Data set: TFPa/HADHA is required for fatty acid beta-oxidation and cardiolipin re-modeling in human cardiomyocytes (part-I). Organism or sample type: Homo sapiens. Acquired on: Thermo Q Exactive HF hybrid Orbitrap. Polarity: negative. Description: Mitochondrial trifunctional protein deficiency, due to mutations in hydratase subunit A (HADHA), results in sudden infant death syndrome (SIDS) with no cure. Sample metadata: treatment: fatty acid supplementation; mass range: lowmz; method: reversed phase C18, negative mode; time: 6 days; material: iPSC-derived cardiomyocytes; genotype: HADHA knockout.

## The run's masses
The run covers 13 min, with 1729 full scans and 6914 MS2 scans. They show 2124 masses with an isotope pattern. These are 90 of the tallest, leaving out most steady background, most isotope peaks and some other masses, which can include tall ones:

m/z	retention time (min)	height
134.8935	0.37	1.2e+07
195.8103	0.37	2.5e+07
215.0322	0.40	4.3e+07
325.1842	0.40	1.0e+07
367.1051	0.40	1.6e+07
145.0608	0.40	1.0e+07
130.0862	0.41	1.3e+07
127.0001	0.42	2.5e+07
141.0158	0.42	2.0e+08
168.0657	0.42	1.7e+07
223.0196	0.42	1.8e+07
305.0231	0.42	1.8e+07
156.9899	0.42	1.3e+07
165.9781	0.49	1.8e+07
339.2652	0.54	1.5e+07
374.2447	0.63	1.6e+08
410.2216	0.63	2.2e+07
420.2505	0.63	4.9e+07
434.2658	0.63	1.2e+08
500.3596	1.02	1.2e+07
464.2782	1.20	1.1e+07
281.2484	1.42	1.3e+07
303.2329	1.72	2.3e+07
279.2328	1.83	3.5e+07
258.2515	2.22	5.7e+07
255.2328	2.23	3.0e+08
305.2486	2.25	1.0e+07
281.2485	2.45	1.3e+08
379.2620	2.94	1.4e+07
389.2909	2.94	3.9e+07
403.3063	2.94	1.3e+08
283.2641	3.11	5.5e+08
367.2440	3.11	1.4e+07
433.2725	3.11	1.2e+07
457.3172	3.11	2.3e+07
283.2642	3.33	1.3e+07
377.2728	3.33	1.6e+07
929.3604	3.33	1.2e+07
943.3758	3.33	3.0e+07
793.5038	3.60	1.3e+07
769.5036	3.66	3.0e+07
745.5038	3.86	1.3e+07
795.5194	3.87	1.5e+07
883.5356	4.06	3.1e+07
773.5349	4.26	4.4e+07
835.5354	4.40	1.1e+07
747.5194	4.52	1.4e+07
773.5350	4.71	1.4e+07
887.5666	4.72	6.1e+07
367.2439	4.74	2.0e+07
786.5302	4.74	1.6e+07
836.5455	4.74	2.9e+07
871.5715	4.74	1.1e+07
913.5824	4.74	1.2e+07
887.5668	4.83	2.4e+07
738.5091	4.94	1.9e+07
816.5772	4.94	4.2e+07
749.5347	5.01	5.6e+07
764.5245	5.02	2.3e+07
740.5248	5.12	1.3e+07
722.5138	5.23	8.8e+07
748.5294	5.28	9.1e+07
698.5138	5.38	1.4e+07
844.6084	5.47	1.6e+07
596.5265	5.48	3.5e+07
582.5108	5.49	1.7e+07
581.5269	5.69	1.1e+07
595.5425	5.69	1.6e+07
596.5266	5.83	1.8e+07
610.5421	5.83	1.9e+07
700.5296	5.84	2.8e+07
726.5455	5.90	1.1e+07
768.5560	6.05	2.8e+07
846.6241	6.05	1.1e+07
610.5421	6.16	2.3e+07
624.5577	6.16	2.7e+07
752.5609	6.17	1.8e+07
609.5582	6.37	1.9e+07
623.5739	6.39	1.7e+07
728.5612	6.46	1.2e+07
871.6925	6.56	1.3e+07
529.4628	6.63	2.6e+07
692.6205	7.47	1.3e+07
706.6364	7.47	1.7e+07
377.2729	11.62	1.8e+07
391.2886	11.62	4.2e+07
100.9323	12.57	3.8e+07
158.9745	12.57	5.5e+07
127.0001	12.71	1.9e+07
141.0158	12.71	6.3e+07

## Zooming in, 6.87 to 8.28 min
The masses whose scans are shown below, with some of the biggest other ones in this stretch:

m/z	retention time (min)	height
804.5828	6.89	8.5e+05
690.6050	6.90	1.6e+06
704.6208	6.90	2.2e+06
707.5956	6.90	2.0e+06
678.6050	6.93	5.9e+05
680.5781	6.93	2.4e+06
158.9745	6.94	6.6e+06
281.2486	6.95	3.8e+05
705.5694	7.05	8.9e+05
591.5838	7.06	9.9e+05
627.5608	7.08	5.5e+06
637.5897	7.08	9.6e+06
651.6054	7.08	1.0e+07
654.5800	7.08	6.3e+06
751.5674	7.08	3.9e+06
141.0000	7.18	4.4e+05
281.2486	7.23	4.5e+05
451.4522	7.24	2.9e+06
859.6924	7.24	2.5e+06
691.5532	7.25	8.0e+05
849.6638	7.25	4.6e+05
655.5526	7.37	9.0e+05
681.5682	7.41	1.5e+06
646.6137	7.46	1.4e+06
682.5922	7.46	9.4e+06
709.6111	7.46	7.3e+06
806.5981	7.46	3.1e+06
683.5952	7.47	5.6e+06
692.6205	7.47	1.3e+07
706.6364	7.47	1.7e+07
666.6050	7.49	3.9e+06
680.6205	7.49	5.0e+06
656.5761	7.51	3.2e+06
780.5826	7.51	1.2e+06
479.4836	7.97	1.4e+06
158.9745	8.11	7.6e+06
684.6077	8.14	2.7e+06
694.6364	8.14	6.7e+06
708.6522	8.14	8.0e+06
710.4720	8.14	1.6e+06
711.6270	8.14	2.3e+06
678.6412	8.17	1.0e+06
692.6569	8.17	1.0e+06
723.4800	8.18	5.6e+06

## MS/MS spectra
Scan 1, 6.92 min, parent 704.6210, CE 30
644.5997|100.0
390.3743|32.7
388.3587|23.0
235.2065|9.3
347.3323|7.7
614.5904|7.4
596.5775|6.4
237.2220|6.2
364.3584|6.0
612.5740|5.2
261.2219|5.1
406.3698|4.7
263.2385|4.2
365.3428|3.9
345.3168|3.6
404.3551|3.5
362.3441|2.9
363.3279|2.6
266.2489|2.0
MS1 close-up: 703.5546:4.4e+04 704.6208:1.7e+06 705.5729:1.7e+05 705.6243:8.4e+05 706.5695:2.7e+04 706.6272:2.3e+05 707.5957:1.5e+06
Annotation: Tentatively the lipid Cer 42:3;O2 (C42H79NO3, [M+CH3COO]-). Confidence 0.61.
Annotated peaks:
- 235.2065 = C16H27O-
- 237.2220 = C16H29O-
- 261.2219 = C18H29O-
- 263.2385 = C18H31O-
- 347.3323 = C24H43O-
- 364.3584 = C24H46NO-
- 388.3587 = C26H46NO-
- 390.3743 = C26H48NO-
- 406.3698 = C26H48NO2-
- 596.5775 = C41H74NO- loss of C3H8O4
- 612.5740 = C41H74NO2- loss of C3H8O3
- 644.5997 = C42H78NO3- loss of C2H4O2

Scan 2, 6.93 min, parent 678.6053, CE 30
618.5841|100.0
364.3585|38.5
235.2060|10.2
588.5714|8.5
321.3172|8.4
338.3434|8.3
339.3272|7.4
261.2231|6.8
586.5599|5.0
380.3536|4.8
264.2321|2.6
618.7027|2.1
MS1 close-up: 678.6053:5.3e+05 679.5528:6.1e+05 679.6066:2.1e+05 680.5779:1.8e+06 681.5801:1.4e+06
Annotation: Tentatively the lipid Cer 40:2;O2 (C40H77NO3, [M+CH3COO]-). Confidence 0.67.
Annotated peaks:
- 235.2060 = C16H27O-
- 261.2231 = C18H29O-
- 321.3172 = C22H41O-
- 338.3434 = C22H44NO-
- 339.3272 = C22H43O2-
- 364.3585 = C24H46NO-
- 380.3536 = C24H46NO2-
- 588.5714 = C39H74NO2- loss of C3H6O3
- 618.5841 = C40H76NO3- loss of C2H4O2

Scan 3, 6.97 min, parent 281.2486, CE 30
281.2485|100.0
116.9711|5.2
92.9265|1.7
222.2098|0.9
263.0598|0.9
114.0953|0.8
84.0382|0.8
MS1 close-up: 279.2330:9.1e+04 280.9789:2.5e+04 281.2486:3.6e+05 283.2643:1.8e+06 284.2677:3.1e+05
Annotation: Likely inorganic or metal-containing ion. This scan alone may not settle the call. Confidence 0.78.

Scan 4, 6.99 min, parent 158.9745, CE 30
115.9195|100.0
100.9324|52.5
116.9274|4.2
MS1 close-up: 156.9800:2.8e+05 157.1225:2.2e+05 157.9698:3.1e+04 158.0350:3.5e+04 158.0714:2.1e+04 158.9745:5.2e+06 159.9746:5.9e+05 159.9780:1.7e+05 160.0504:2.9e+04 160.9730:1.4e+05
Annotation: Likely inorganic or metal-containing ion. Confidence 0.80.

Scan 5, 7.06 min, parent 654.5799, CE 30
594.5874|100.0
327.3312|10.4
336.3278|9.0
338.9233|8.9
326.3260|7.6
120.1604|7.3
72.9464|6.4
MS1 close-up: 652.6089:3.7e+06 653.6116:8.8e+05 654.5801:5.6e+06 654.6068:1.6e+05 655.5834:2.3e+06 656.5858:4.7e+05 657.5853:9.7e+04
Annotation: Likely inorganic or metal-containing ion. This scan alone may not settle the call. Confidence 0.78.

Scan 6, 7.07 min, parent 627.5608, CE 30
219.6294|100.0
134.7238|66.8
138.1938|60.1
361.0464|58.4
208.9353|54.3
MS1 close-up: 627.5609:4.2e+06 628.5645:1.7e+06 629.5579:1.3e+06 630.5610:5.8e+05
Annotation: The ion is C38H76ClN2O2-. Another ion of the same compound would help confirm this.

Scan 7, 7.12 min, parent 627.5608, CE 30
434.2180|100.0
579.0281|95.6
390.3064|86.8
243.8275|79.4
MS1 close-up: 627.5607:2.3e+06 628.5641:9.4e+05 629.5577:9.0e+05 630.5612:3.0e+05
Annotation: The ion is C38H76ClN2O2-. Another ion of the same compound would help confirm this. Some main peaks are unassigned, so the spectrum may be mixed.

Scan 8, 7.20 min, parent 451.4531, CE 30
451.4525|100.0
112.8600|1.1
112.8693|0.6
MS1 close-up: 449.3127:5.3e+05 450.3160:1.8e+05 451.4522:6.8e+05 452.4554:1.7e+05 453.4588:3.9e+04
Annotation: Tentative composition C30H59O2-.

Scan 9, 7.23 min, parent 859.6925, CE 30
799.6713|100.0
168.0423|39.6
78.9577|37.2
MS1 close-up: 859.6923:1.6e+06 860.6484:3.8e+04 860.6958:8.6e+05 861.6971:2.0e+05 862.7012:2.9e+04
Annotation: Ion C48H96N2O8P-, likely [M+HCOO]- of C47H95N2O6P; structure open. Confidence 0.89.
Annotated peaks:
- 168.0423 = C4H11NO4P-
- 799.6713 = C46H92N2O6P- loss of C2H4O2

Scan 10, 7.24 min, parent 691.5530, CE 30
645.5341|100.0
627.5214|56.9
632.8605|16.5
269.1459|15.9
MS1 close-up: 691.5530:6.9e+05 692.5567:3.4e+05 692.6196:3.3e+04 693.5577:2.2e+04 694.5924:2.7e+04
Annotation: Likely inorganic or metal-containing ion. Confidence 0.65.

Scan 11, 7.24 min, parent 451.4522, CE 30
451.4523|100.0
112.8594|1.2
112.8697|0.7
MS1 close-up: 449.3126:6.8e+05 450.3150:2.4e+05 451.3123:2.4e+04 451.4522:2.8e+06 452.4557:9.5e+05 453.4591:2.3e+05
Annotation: Tentative composition C30H59O2-.

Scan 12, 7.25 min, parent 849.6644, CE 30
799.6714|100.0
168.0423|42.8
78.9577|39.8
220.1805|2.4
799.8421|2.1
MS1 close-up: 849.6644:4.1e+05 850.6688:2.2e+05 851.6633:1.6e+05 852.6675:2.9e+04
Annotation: Comes out with scan 9, and together they fit one molecule, C47H95N2O6P, as [M+HCOO]- there and [M+Cl]- here. So this ion is probably C47H95ClN2O6P-.

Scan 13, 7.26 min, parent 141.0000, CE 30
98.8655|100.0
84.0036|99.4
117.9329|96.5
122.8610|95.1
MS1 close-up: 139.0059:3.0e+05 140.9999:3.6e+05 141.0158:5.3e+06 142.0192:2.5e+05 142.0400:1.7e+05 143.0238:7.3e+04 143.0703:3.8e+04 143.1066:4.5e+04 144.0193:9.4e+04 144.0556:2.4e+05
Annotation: Likely inorganic or metal-containing ion. Confidence 0.65. The spectrum may be mixed.

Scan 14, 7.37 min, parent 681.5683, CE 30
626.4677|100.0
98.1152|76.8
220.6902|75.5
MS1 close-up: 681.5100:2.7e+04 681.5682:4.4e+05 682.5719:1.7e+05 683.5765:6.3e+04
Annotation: Tentative composition C41H77O7-. This scan alone may not settle the call. Some main peaks are unassigned, so the spectrum may be mixed.

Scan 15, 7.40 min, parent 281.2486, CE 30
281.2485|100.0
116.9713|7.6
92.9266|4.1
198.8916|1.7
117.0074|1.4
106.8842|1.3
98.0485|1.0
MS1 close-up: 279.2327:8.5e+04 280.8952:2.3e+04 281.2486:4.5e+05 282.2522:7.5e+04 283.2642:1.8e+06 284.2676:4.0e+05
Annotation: Likely inorganic or metal-containing ion. Confidence 0.80.

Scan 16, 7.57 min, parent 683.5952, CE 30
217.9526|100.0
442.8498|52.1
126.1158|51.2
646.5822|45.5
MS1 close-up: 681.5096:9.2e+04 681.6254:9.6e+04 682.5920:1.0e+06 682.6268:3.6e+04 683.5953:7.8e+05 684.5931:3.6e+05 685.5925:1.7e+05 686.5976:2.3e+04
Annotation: Likely inorganic or metal-containing ion. Confidence 0.65.

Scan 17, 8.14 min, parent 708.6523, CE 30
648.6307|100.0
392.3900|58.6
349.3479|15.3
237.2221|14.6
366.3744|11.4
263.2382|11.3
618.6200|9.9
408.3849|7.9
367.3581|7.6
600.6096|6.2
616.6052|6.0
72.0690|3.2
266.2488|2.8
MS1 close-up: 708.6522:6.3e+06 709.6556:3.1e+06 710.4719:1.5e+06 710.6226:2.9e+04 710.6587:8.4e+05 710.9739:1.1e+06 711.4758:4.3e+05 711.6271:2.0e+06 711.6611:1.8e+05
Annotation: C42H83NO3, seen as [M+CH3COO]-: Cer 42:1;O2. (ceramide).
Annotated peaks:
- 237.2221 = C16H29O-
- 263.2382 = C18H31O-
- 266.2488 = C17H32NO-
- 349.3479 = C24H45O-
- 366.3744 = C24H48NO-
- 367.3581 = C24H47O2-
- 392.3900 = C26H50NO-
- 408.3849 = C26H50NO2-
- 600.6096 = C41H78NO- loss of C3H8O4
- 616.6052 = C41H78NO2- loss of C3H8O3
- 618.6200 = C41H80NO2- loss of C3H6O3
- 648.6307 = C42H82NO3- loss of C2H4O2

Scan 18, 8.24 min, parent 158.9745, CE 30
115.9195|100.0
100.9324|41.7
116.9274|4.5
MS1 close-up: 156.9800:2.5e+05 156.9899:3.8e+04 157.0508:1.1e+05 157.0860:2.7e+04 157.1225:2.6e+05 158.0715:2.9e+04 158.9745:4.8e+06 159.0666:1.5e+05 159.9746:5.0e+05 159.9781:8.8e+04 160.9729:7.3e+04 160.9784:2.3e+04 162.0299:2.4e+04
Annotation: Likely inorganic or metal-containing ion. Confidence 0.80.

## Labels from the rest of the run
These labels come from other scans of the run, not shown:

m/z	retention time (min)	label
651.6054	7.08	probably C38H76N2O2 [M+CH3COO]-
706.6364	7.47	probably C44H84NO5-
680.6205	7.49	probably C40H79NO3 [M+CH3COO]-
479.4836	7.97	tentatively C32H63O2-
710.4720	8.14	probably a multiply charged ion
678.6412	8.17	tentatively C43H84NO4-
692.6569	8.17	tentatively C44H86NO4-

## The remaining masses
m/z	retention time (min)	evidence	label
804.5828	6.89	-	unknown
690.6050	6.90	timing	probably [M+HCOO]- of the molecule that gives 704.6208 (tentatively Cer 42:3;O2)
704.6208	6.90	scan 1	tentatively Cer 42:3;O2, C42H79NO3 [M+CH3COO]-
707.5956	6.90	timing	probably [M+NO3]- of the molecule that gives 704.6208 (tentatively Cer 42:3;O2)
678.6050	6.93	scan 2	tentatively Cer 40:2;O2, C40H77NO3 [M+CH3COO]-
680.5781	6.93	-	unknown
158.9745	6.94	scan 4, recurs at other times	probably an inorganic or metal-containing ion (perhaps background, or a peak's tail)
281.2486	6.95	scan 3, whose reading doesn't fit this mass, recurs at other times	unknown (perhaps background, or a peak's tail)
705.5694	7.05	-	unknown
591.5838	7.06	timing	probably [M-H]- of the molecule that gives 651.6054 (C38H76N2O2)
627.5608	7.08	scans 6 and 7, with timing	probably [M+Cl]- of the molecule that gives 651.6054 (C38H76N2O2)
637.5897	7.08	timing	probably [M+HCOO]- of the molecule that gives 651.6054 (C38H76N2O2)
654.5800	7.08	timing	probably [M+NO3]- of the molecule that gives 651.6054 (C38H76N2O2)
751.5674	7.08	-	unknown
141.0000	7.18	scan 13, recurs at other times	probably an inorganic or metal-containing ion (perhaps background, or a peak's tail)
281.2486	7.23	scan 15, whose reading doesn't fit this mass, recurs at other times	unknown (perhaps background, or a peak's tail)
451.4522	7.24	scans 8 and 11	tentatively C30H59O2-
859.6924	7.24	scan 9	probably C47H95N2O6P [M+HCOO]-
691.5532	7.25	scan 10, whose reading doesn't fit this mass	unknown
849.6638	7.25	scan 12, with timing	probably [M+Cl]- of the molecule that gives 859.6924 (C47H95N2O6P)
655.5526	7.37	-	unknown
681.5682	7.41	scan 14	tentatively C41H77O7- (the spectrum may be mixed)
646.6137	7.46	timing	probably [M-H]- of the molecule that gives 706.6364 (C42H81NO3)
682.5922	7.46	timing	probably [M+Cl]- of the molecule that gives 706.6364 (C42H81NO3)
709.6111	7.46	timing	probably [M+NO3]- of the molecule that gives 706.6364 (C42H81NO3)
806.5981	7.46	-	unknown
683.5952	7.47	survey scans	probably an isotope peak of 682.5922
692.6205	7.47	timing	probably [M+HCOO]- of the molecule that gives 706.6364 (C42H81NO3)
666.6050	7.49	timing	probably [M+HCOO]- of the molecule that gives 680.6205 (C40H79NO3)
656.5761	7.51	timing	probably [M+Cl]- of the molecule that gives 680.6205 (C40H79NO3)
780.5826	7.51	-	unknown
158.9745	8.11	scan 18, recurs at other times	probably an inorganic or metal-containing ion (perhaps background, or a peak's tail)
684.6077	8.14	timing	probably [M+Cl]- of the molecule that gives 708.6522 (putatively Cer 42:1;O2)
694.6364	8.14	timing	probably [M+HCOO]- of the molecule that gives 708.6522 (putatively Cer 42:1;O2)
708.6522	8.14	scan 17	putatively Cer 42:1;O2, C42H83NO3 [M+CH3COO]-
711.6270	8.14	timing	probably [M+NO3]- of the molecule that gives 708.6522 (putatively Cer 42:1;O2)
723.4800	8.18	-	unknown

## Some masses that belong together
- At 6.90 min, 3 masses probably come from one molecule, tentatively Cer 42:3;O2 (C42H79NO3): 704.6208 [M+CH3COO]-, 690.6050 [M+HCOO]- and 707.5956 [M+NO3]-.
- At 7.08 min, 5 masses probably come from one molecule, C38H76N2O2: 651.6054 [M+CH3COO]-, 591.5838 [M-H]-, 637.5897 [M+HCOO]-, 627.5608 [M+Cl]- and 654.5800 [M+NO3]-.
- At 7.24 min, 2 masses probably come from one molecule, C47H95N2O6P: 859.6924 [M+HCOO]- and 849.6638 [M+Cl]-.
- At 7.47 min, 5 masses probably come from one molecule, C42H81NO3: 706.6364 [M+CH3COO]-, 646.6137 [M-H]-, 692.6205 [M+HCOO]-, 682.5922 [M+Cl]- and 709.6111 [M+NO3]-.
- At 7.49 min, 3 masses probably come from one molecule, C40H79NO3: 680.6205 [M+CH3COO]-, 666.6050 [M+HCOO]- and 656.5761 [M+Cl]-.
- At 8.14 min, 4 masses probably come from one molecule, putatively Cer 42:1;O2 (C42H83NO3): 708.6522 [M+CH3COO]-, 694.6364 [M+HCOO]-, 684.6077 [M+Cl]- and 711.6270 [M+NO3]-.